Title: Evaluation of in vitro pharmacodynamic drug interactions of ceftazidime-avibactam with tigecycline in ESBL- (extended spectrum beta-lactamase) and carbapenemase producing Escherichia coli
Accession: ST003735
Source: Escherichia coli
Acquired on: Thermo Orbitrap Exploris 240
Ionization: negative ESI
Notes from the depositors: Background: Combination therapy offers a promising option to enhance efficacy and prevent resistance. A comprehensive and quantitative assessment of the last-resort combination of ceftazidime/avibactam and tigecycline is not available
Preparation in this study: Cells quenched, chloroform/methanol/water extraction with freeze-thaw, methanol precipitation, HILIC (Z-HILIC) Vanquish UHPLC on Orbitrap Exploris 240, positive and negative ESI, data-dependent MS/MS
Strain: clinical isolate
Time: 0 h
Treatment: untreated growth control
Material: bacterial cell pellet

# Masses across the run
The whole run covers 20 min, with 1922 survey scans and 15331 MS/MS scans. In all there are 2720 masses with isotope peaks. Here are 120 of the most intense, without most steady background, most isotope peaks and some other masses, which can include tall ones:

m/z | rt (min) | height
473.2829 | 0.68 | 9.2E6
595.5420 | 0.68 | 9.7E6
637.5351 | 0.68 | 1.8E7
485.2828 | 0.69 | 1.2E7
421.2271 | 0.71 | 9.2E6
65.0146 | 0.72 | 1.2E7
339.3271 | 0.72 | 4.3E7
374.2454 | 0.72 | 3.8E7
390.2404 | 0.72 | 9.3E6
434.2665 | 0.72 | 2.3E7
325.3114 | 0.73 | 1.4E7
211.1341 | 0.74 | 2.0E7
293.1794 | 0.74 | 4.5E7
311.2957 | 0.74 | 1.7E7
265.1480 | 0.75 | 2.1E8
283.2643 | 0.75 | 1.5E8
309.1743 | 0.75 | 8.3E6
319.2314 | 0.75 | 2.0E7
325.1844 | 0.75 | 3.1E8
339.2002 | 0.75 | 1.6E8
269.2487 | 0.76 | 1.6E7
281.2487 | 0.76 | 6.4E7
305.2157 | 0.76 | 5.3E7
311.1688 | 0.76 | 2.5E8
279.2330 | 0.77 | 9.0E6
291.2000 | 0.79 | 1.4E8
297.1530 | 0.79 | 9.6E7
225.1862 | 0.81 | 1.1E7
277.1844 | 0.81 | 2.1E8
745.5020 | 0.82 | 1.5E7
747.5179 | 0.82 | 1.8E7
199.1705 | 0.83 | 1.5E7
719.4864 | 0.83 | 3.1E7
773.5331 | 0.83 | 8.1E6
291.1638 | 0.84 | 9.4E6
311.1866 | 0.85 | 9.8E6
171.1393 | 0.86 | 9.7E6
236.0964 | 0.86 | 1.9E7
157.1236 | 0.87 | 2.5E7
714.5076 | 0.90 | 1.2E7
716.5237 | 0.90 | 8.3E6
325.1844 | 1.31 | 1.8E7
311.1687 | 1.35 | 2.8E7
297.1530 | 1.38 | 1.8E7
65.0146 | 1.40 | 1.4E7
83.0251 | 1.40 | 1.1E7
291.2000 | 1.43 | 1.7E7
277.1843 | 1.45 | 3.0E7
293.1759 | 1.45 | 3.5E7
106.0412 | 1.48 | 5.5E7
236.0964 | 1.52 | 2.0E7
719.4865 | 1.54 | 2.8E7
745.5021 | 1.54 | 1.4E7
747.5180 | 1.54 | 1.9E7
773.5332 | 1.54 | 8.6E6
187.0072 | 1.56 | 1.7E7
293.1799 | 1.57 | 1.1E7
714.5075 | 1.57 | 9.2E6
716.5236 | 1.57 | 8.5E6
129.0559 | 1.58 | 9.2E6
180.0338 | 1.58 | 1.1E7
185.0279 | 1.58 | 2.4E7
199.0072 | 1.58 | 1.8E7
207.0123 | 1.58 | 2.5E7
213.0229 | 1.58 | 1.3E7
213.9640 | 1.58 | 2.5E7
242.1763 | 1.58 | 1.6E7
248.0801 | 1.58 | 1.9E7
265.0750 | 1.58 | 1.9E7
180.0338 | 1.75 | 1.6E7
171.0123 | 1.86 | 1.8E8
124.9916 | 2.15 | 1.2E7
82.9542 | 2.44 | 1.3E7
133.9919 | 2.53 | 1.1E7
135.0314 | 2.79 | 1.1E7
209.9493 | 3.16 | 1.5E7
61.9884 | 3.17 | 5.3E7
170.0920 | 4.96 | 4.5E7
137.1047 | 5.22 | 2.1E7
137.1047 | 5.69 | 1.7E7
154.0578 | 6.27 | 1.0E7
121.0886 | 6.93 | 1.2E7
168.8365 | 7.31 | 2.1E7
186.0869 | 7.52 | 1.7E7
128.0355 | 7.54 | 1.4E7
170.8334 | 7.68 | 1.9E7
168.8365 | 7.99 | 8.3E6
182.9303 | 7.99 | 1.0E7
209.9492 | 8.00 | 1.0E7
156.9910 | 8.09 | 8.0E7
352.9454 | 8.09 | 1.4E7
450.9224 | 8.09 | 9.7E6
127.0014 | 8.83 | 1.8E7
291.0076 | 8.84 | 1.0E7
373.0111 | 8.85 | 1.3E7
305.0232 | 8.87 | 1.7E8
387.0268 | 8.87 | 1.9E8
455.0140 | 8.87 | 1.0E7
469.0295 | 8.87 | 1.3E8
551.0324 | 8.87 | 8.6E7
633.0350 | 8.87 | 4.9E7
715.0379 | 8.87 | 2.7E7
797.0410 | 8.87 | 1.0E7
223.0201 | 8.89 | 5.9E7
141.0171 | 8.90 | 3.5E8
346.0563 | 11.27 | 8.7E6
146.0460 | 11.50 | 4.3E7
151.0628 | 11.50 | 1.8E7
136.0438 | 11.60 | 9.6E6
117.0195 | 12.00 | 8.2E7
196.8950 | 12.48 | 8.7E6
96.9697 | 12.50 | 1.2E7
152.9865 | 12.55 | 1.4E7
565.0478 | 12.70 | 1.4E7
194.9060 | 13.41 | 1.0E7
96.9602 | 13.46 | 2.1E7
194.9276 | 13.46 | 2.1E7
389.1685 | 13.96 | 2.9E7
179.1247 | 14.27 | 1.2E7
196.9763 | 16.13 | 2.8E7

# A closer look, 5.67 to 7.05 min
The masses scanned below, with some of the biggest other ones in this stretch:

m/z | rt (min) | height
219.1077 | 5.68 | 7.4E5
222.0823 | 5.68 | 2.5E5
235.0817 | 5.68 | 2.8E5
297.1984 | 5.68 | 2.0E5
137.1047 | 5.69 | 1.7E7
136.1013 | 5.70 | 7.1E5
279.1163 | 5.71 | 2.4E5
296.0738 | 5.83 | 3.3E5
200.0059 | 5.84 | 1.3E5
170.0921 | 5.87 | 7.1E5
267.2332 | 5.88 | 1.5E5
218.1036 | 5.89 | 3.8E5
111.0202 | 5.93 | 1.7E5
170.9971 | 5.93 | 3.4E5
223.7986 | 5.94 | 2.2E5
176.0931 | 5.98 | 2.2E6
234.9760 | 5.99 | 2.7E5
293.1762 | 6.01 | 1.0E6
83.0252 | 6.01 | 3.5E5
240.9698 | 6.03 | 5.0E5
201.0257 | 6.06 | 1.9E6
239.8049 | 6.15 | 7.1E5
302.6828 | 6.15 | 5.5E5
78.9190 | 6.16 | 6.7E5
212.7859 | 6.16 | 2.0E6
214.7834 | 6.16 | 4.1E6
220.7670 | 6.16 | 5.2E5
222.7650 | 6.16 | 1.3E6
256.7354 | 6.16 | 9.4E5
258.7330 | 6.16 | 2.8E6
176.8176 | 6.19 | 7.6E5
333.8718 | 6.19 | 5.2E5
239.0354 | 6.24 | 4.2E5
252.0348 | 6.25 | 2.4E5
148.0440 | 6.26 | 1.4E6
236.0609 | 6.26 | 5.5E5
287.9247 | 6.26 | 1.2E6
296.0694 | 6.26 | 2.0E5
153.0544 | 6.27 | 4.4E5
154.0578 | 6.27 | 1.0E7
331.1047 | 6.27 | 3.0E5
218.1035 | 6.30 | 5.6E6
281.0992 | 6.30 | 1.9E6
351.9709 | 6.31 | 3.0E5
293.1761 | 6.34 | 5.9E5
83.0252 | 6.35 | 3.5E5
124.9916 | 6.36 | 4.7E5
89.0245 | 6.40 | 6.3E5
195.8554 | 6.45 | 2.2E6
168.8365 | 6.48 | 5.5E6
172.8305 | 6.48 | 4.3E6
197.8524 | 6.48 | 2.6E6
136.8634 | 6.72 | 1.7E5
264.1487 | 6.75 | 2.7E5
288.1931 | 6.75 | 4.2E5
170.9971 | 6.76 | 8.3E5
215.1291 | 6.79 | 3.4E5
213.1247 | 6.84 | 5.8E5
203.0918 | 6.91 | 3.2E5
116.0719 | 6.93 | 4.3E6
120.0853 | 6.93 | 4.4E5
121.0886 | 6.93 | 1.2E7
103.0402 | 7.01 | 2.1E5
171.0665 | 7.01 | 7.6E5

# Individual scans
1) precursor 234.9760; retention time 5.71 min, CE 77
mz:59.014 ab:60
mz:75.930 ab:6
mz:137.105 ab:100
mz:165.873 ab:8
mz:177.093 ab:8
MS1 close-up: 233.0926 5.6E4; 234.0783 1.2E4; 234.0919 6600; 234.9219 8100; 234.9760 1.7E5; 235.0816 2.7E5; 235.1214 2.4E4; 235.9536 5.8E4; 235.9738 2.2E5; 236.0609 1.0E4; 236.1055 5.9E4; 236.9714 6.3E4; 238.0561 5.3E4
Reads as inorganic or metal-containing ion. A better scan would help confirm this. Estimated probability 0.78. The spectrum may be mixed.

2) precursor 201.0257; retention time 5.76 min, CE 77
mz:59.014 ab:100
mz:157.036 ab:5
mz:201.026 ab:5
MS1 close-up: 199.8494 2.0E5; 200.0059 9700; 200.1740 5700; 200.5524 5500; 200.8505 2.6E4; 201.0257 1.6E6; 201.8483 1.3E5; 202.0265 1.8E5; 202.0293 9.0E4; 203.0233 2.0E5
Ranked ion formulas (unconfirmed): C5H13O4S2-, score 0.13.

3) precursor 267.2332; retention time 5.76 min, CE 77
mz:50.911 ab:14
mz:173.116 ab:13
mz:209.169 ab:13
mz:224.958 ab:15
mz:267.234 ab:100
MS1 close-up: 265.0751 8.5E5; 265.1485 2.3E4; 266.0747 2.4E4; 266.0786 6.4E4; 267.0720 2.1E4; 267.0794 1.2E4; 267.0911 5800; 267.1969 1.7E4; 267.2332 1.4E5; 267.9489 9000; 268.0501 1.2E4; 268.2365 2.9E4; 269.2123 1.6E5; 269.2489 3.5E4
Tentative composition C17H31O2-.

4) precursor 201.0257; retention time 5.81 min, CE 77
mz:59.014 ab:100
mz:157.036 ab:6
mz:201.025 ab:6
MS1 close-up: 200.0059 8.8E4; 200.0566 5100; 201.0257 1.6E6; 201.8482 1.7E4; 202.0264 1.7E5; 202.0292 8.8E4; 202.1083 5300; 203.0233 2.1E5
Ranked ion formulas (unconfirmed): C5H13O4S2-, score 0.18.

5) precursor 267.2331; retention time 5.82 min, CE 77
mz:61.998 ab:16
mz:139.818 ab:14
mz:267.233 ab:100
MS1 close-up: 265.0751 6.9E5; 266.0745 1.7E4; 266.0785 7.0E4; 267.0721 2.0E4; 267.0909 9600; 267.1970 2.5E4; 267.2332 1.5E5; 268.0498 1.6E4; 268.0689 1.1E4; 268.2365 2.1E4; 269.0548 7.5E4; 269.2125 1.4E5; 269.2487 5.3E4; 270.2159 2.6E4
Tentative composition C17H31O2-. A better scan would help confirm this.

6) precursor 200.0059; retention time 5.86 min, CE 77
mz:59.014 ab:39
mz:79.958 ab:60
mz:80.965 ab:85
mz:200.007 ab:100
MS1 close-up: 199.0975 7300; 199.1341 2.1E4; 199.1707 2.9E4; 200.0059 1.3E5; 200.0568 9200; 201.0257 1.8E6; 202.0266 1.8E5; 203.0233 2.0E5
Ion C4H10NO4S2-, likely [M-H]- of C4H11NO4S2; structure open. Estimated probability 0.86.
Chance of each structure for C4H11NO4S2 [M-H]-: N=[SH](=O)CCCCS(=O)(=O)O 14% | 1-amino-2-(2-sulfosulfanylethoxy)ethane, NCCOCCSS(=O)(=O)O 3% | something else 83%
Assigned peaks: 59.014: C2H3O2- | 80.965: HO3S- | 200.007: precursor

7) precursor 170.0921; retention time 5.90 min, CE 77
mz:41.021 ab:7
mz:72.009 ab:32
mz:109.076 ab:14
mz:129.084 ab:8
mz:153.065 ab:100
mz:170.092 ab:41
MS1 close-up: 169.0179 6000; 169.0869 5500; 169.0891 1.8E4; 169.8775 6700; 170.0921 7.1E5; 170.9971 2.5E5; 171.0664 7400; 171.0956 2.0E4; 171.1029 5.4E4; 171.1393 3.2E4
Precursor loses NH3 to 153.065.

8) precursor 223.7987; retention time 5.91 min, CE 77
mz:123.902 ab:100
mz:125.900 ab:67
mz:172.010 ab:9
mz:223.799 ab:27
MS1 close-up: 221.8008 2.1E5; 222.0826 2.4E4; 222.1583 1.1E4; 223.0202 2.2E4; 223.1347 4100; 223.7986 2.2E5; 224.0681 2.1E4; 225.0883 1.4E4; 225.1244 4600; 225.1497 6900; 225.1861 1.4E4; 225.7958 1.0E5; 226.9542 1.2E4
Reads as inorganic or metal-containing ion. A better scan would help confirm this. Estimated probability 0.78.

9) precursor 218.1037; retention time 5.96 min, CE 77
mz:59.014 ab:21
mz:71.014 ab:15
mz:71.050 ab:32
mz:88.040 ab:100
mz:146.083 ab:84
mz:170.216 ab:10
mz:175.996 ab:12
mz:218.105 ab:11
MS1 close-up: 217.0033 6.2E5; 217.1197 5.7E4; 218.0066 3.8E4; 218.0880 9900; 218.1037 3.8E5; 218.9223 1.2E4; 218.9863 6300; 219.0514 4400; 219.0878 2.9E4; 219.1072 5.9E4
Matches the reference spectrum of pantothenic acid. Formula C9H17NO5, ion [M-H]-, structure CC(C)(CO)C(O)C(=O)NCCC(=O)O.
Assigned peaks: 59.014: C2H3O2- acetate or sugar cross-ring ion | 71.014: C3H3O2- | 71.050: C4H7O- (piece *C(C)(C)CO) | 88.040: C3H6NO2- | 146.083: C6H12NO3- (piece *NC(=O)C(O)C(C)(C)CO) | 218.105: precursor

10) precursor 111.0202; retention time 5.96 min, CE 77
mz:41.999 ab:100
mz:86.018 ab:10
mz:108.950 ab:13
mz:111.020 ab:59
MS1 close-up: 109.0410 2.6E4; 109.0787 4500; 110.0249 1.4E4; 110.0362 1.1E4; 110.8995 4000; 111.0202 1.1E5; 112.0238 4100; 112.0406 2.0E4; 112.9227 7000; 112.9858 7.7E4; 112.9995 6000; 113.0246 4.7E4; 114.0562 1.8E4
Ion formula C4H3N2O2-; adduct and structure open. Estimated probability 1.00.
Assigned peaks: 41.999: CNO- | 111.020: precursor

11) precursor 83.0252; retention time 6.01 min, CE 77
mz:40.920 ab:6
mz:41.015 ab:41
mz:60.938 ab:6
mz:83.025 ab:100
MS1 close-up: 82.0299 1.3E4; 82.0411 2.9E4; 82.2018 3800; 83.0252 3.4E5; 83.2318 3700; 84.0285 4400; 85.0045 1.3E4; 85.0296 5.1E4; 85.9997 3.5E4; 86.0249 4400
Ion formula C3H3N2O-; adduct and structure open. Estimated probability 1.00.
Chance of each structure for C3H4N2O [M-H]-: 1,3-Dihydroimidazol-2-one, O=c1[nH]cc[nH]1 28% | Cyanoacetamide, N#CCC(N)=O 5% | 4H-1,3-oxazol-5-imine, N=C1CN=CO1 4% | something else 63%

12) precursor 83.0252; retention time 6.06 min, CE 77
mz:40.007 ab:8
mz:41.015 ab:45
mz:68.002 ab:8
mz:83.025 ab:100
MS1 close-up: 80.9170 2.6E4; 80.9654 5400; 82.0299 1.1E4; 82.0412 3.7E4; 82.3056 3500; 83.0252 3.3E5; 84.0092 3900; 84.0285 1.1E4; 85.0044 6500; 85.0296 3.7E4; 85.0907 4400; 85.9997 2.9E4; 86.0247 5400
Ion C3H3N2O-, likely [M-H]- of C3H4N2O; structure open. Estimated probability 0.99.
Chance of each structure for C3H4N2O [M-H]-: N-cyanoacetamide, CC(=O)NC#N 43% | something else 57%
Assigned peaks: 68.002: C2N2O-• | 83.025: precursor

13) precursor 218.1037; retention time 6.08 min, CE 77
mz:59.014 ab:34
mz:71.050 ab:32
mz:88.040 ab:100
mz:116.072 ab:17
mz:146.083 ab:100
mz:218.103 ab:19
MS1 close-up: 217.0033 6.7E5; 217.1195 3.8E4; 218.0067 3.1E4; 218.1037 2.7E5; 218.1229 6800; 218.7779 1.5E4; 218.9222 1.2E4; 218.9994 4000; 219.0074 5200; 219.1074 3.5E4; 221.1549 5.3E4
Putatively pantothenic acid (C9H17NO5, [M-H]-): CC(C)(CO)C(O)C(=O)NCCC(=O)O.
Assigned peaks: 59.014: C2H3O2- acetate or sugar cross-ring ion | 71.050: C4H7O- (piece *C(C)(C)CO) | 88.040: C3H6NO2- | 116.072: C5H10NO2- | 146.083: C6H12NO3- (piece *NC(=O)C(O)C(C)(C)CO) | 218.103: precursor

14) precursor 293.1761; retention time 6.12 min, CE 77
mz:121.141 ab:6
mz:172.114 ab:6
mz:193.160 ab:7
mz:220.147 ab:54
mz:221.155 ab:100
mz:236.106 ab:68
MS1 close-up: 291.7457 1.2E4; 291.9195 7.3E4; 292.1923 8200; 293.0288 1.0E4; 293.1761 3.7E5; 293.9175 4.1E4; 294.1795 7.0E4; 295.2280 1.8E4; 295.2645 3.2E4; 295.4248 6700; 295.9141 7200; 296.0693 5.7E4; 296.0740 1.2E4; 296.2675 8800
The ion is best explained as C17H25O4-.
Assigned peaks: 193.160: C13H21O- | 220.147: C14H20O2-• | 221.155: C14H21O2- | 236.106: C13H16O4-•

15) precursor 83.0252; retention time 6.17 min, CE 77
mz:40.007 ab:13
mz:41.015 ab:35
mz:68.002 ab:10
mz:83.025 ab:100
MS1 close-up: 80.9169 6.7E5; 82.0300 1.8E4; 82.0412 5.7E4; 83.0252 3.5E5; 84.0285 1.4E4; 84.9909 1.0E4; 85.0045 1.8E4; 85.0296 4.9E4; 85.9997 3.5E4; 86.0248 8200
Ion C3H3N2O-, likely [M-H]- of C3H4N2O; structure open. Estimated probability 0.99.
Chance of each structure for C3H4N2O [M-H]-: N-cyanoacetamide, CC(=O)NC#N 43% | something else 57%
Assigned peaks: 68.002: C2N2O-• | 83.025: precursor

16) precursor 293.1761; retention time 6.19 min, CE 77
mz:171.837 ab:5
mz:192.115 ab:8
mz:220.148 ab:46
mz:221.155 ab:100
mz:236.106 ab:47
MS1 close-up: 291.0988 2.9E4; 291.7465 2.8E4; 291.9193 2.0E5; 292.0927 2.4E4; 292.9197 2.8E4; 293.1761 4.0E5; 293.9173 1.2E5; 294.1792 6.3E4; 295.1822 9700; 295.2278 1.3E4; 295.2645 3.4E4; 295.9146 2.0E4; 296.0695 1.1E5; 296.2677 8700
The ion is best explained as C17H25O4-.
Assigned peaks: 220.148: C14H20O2-• | 221.155: C14H21O2- | 236.106: C13H16O4-•

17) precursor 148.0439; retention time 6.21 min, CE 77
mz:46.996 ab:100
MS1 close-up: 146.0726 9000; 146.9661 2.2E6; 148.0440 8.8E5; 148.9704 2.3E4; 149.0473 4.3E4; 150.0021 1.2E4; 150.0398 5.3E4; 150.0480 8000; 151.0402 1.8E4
[M-H]- of C5H11NO2S: Methionine, CSCCC(N)C(=O)O. Estimated probability 0.90.
Chance of each structure for C5H11NO2S [M-H]-: Methionine, CSCCC(N)C(=O)O 90% | something else 10%
Assigned peaks: 46.996: CH3S-

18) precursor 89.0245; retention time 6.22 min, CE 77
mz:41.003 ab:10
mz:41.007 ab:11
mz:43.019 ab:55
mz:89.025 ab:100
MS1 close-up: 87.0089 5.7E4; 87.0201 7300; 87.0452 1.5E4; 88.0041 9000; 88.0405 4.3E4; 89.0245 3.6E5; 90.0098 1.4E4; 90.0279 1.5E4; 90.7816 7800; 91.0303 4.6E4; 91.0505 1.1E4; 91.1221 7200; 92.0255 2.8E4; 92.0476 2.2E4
Ion formula C3H5O3-; adduct and structure open. Estimated probability 1.00.
Assigned peaks: 41.003: C2HO- | 43.019: C2H3O- | 89.025: precursor

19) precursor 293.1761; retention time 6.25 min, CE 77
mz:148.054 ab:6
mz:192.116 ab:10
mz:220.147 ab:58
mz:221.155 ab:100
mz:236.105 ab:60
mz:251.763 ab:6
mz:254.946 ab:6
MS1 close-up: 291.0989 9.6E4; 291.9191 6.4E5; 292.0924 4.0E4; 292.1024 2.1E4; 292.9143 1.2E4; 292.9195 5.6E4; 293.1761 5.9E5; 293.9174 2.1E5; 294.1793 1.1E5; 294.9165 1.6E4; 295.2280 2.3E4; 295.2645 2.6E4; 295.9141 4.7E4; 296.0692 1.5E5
Precursor ion composition C17H25O4-; no structure assigned.
Assigned peaks: 220.147: C14H20O2-• | 221.155: C14H21O2- | 236.105: C13H16O4-•

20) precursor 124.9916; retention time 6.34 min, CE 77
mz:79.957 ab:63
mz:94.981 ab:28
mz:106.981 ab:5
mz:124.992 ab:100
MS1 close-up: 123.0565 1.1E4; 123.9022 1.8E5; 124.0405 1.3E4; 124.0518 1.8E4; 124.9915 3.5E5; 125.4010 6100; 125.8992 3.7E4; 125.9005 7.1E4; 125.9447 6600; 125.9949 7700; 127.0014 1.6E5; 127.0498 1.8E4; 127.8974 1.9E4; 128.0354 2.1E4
[M-H]- of C2H6O4S, probably Isethionic acid, O=S(=O)(O)CCO. Estimated probability 0.89.
Chance of each structure for C2H6O4S [M-H]-: Isethionic acid, O=S(=O)(O)CCO 89% | something else 11%
Assigned peaks: 94.981: CH3O3S- | 106.981: C2H3O3S- | 124.992: precursor

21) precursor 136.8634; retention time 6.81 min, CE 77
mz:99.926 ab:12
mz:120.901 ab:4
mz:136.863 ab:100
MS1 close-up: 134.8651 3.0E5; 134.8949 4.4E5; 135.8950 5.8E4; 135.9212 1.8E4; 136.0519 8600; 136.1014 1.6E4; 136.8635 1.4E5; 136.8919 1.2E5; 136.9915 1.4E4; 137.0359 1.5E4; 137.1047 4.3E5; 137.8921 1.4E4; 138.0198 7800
Reads as inorganic or metal-containing ion. A better scan would help confirm this. Estimated probability 0.69. The spectrum may be mixed.

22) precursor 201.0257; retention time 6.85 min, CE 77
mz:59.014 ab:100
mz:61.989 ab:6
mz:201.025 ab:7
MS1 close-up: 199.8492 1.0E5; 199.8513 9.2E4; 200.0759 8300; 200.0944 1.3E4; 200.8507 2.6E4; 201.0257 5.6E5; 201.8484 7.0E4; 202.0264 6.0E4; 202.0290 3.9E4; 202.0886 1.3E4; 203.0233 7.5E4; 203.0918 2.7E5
Ranked ion formulas (unconfirmed): C5H13O4S2-, score 0.09.

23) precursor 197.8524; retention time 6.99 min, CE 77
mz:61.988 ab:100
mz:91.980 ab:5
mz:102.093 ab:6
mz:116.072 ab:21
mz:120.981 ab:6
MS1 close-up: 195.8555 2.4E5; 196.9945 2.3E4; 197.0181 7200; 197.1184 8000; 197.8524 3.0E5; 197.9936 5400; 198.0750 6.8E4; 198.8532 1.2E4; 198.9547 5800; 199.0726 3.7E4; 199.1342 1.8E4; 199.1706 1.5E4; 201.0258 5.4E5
No confident match or formula.

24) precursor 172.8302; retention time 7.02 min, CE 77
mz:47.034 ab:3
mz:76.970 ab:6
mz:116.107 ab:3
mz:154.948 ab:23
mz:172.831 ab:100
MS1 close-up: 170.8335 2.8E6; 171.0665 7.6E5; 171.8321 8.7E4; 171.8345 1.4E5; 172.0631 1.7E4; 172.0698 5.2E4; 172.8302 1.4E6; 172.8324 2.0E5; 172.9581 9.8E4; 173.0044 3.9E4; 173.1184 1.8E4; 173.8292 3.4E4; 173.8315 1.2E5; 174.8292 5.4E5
Reads as inorganic or metal-containing ion. Estimated probability 0.65.

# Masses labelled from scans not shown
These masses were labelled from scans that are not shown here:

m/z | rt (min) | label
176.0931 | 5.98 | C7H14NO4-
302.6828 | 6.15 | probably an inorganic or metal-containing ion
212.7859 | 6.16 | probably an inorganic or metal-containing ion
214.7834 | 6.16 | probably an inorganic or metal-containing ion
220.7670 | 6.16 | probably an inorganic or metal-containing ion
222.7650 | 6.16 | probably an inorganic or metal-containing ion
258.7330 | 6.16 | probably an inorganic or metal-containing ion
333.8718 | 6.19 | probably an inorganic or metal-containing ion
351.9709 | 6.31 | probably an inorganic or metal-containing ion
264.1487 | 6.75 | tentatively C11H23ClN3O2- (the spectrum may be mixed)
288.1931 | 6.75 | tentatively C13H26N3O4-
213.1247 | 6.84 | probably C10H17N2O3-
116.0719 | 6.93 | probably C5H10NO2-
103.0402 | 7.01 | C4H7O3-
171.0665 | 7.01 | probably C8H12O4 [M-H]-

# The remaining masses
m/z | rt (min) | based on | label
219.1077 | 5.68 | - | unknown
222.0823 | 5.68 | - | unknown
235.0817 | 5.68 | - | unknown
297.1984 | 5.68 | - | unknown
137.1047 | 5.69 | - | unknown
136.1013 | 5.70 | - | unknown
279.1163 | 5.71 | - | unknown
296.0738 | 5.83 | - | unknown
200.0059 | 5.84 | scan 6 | probably C4H11NO4S2 [M-H]-
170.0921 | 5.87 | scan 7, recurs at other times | unknown (perhaps background, or a peak's tail)
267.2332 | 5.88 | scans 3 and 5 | tentatively C17H31O2-
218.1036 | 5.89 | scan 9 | putatively pantothenic acid, C9H17NO5 [M-H]-
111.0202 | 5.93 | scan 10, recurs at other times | C4H3N2O2- (perhaps background, or a peak's tail)
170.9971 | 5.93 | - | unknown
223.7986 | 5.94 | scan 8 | probably an inorganic or metal-containing ion
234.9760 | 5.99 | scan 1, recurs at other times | probably an inorganic or metal-containing ion (perhaps background, or a peak's tail)
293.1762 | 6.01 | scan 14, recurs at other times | C17H25O4- (perhaps background, or a peak's tail)
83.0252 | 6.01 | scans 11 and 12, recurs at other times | probably C3H4N2O [M-H]- (perhaps background, or a peak's tail)
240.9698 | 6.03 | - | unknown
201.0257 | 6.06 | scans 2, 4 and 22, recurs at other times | unknown (perhaps background, or a peak's tail)
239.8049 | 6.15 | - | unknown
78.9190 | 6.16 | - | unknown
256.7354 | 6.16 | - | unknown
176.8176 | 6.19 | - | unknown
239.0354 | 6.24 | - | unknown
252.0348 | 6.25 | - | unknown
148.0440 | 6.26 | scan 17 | Methionine, C5H11NO2S [M-H]-
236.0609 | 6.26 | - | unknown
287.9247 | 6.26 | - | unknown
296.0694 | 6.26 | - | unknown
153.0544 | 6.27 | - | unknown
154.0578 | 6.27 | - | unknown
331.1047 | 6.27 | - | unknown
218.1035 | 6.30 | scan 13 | putatively pantothenic acid, C9H17NO5 [M-H]-
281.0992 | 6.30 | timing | probably [M+NO3]- of the molecule that gives 218.1035 (putatively pantothenic acid)
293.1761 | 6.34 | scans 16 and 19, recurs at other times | C17H25O4- (perhaps background, or a peak's tail)
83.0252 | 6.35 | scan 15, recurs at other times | probably C3H4N2O [M-H]- (perhaps background, or a peak's tail)
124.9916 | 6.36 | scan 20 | likely Isethionic acid, C2H6O4S [M-H]-
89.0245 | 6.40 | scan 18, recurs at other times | C3H5O3- (perhaps background, or a peak's tail)
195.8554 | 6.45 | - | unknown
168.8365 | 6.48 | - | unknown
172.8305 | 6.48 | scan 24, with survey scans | probably an isotope peak of 170.8334
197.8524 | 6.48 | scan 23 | unknown
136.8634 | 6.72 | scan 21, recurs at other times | probably an inorganic or metal-containing ion (perhaps background, or a peak's tail)
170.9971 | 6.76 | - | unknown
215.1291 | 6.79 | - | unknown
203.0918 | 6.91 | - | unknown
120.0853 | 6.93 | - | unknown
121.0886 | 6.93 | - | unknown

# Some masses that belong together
- At 6.30 min, 2 masses probably come from one molecule, putatively pantothenic acid (C9H17NO5): 218.1035 [M-H]- and 281.0992 [M+NO3]-.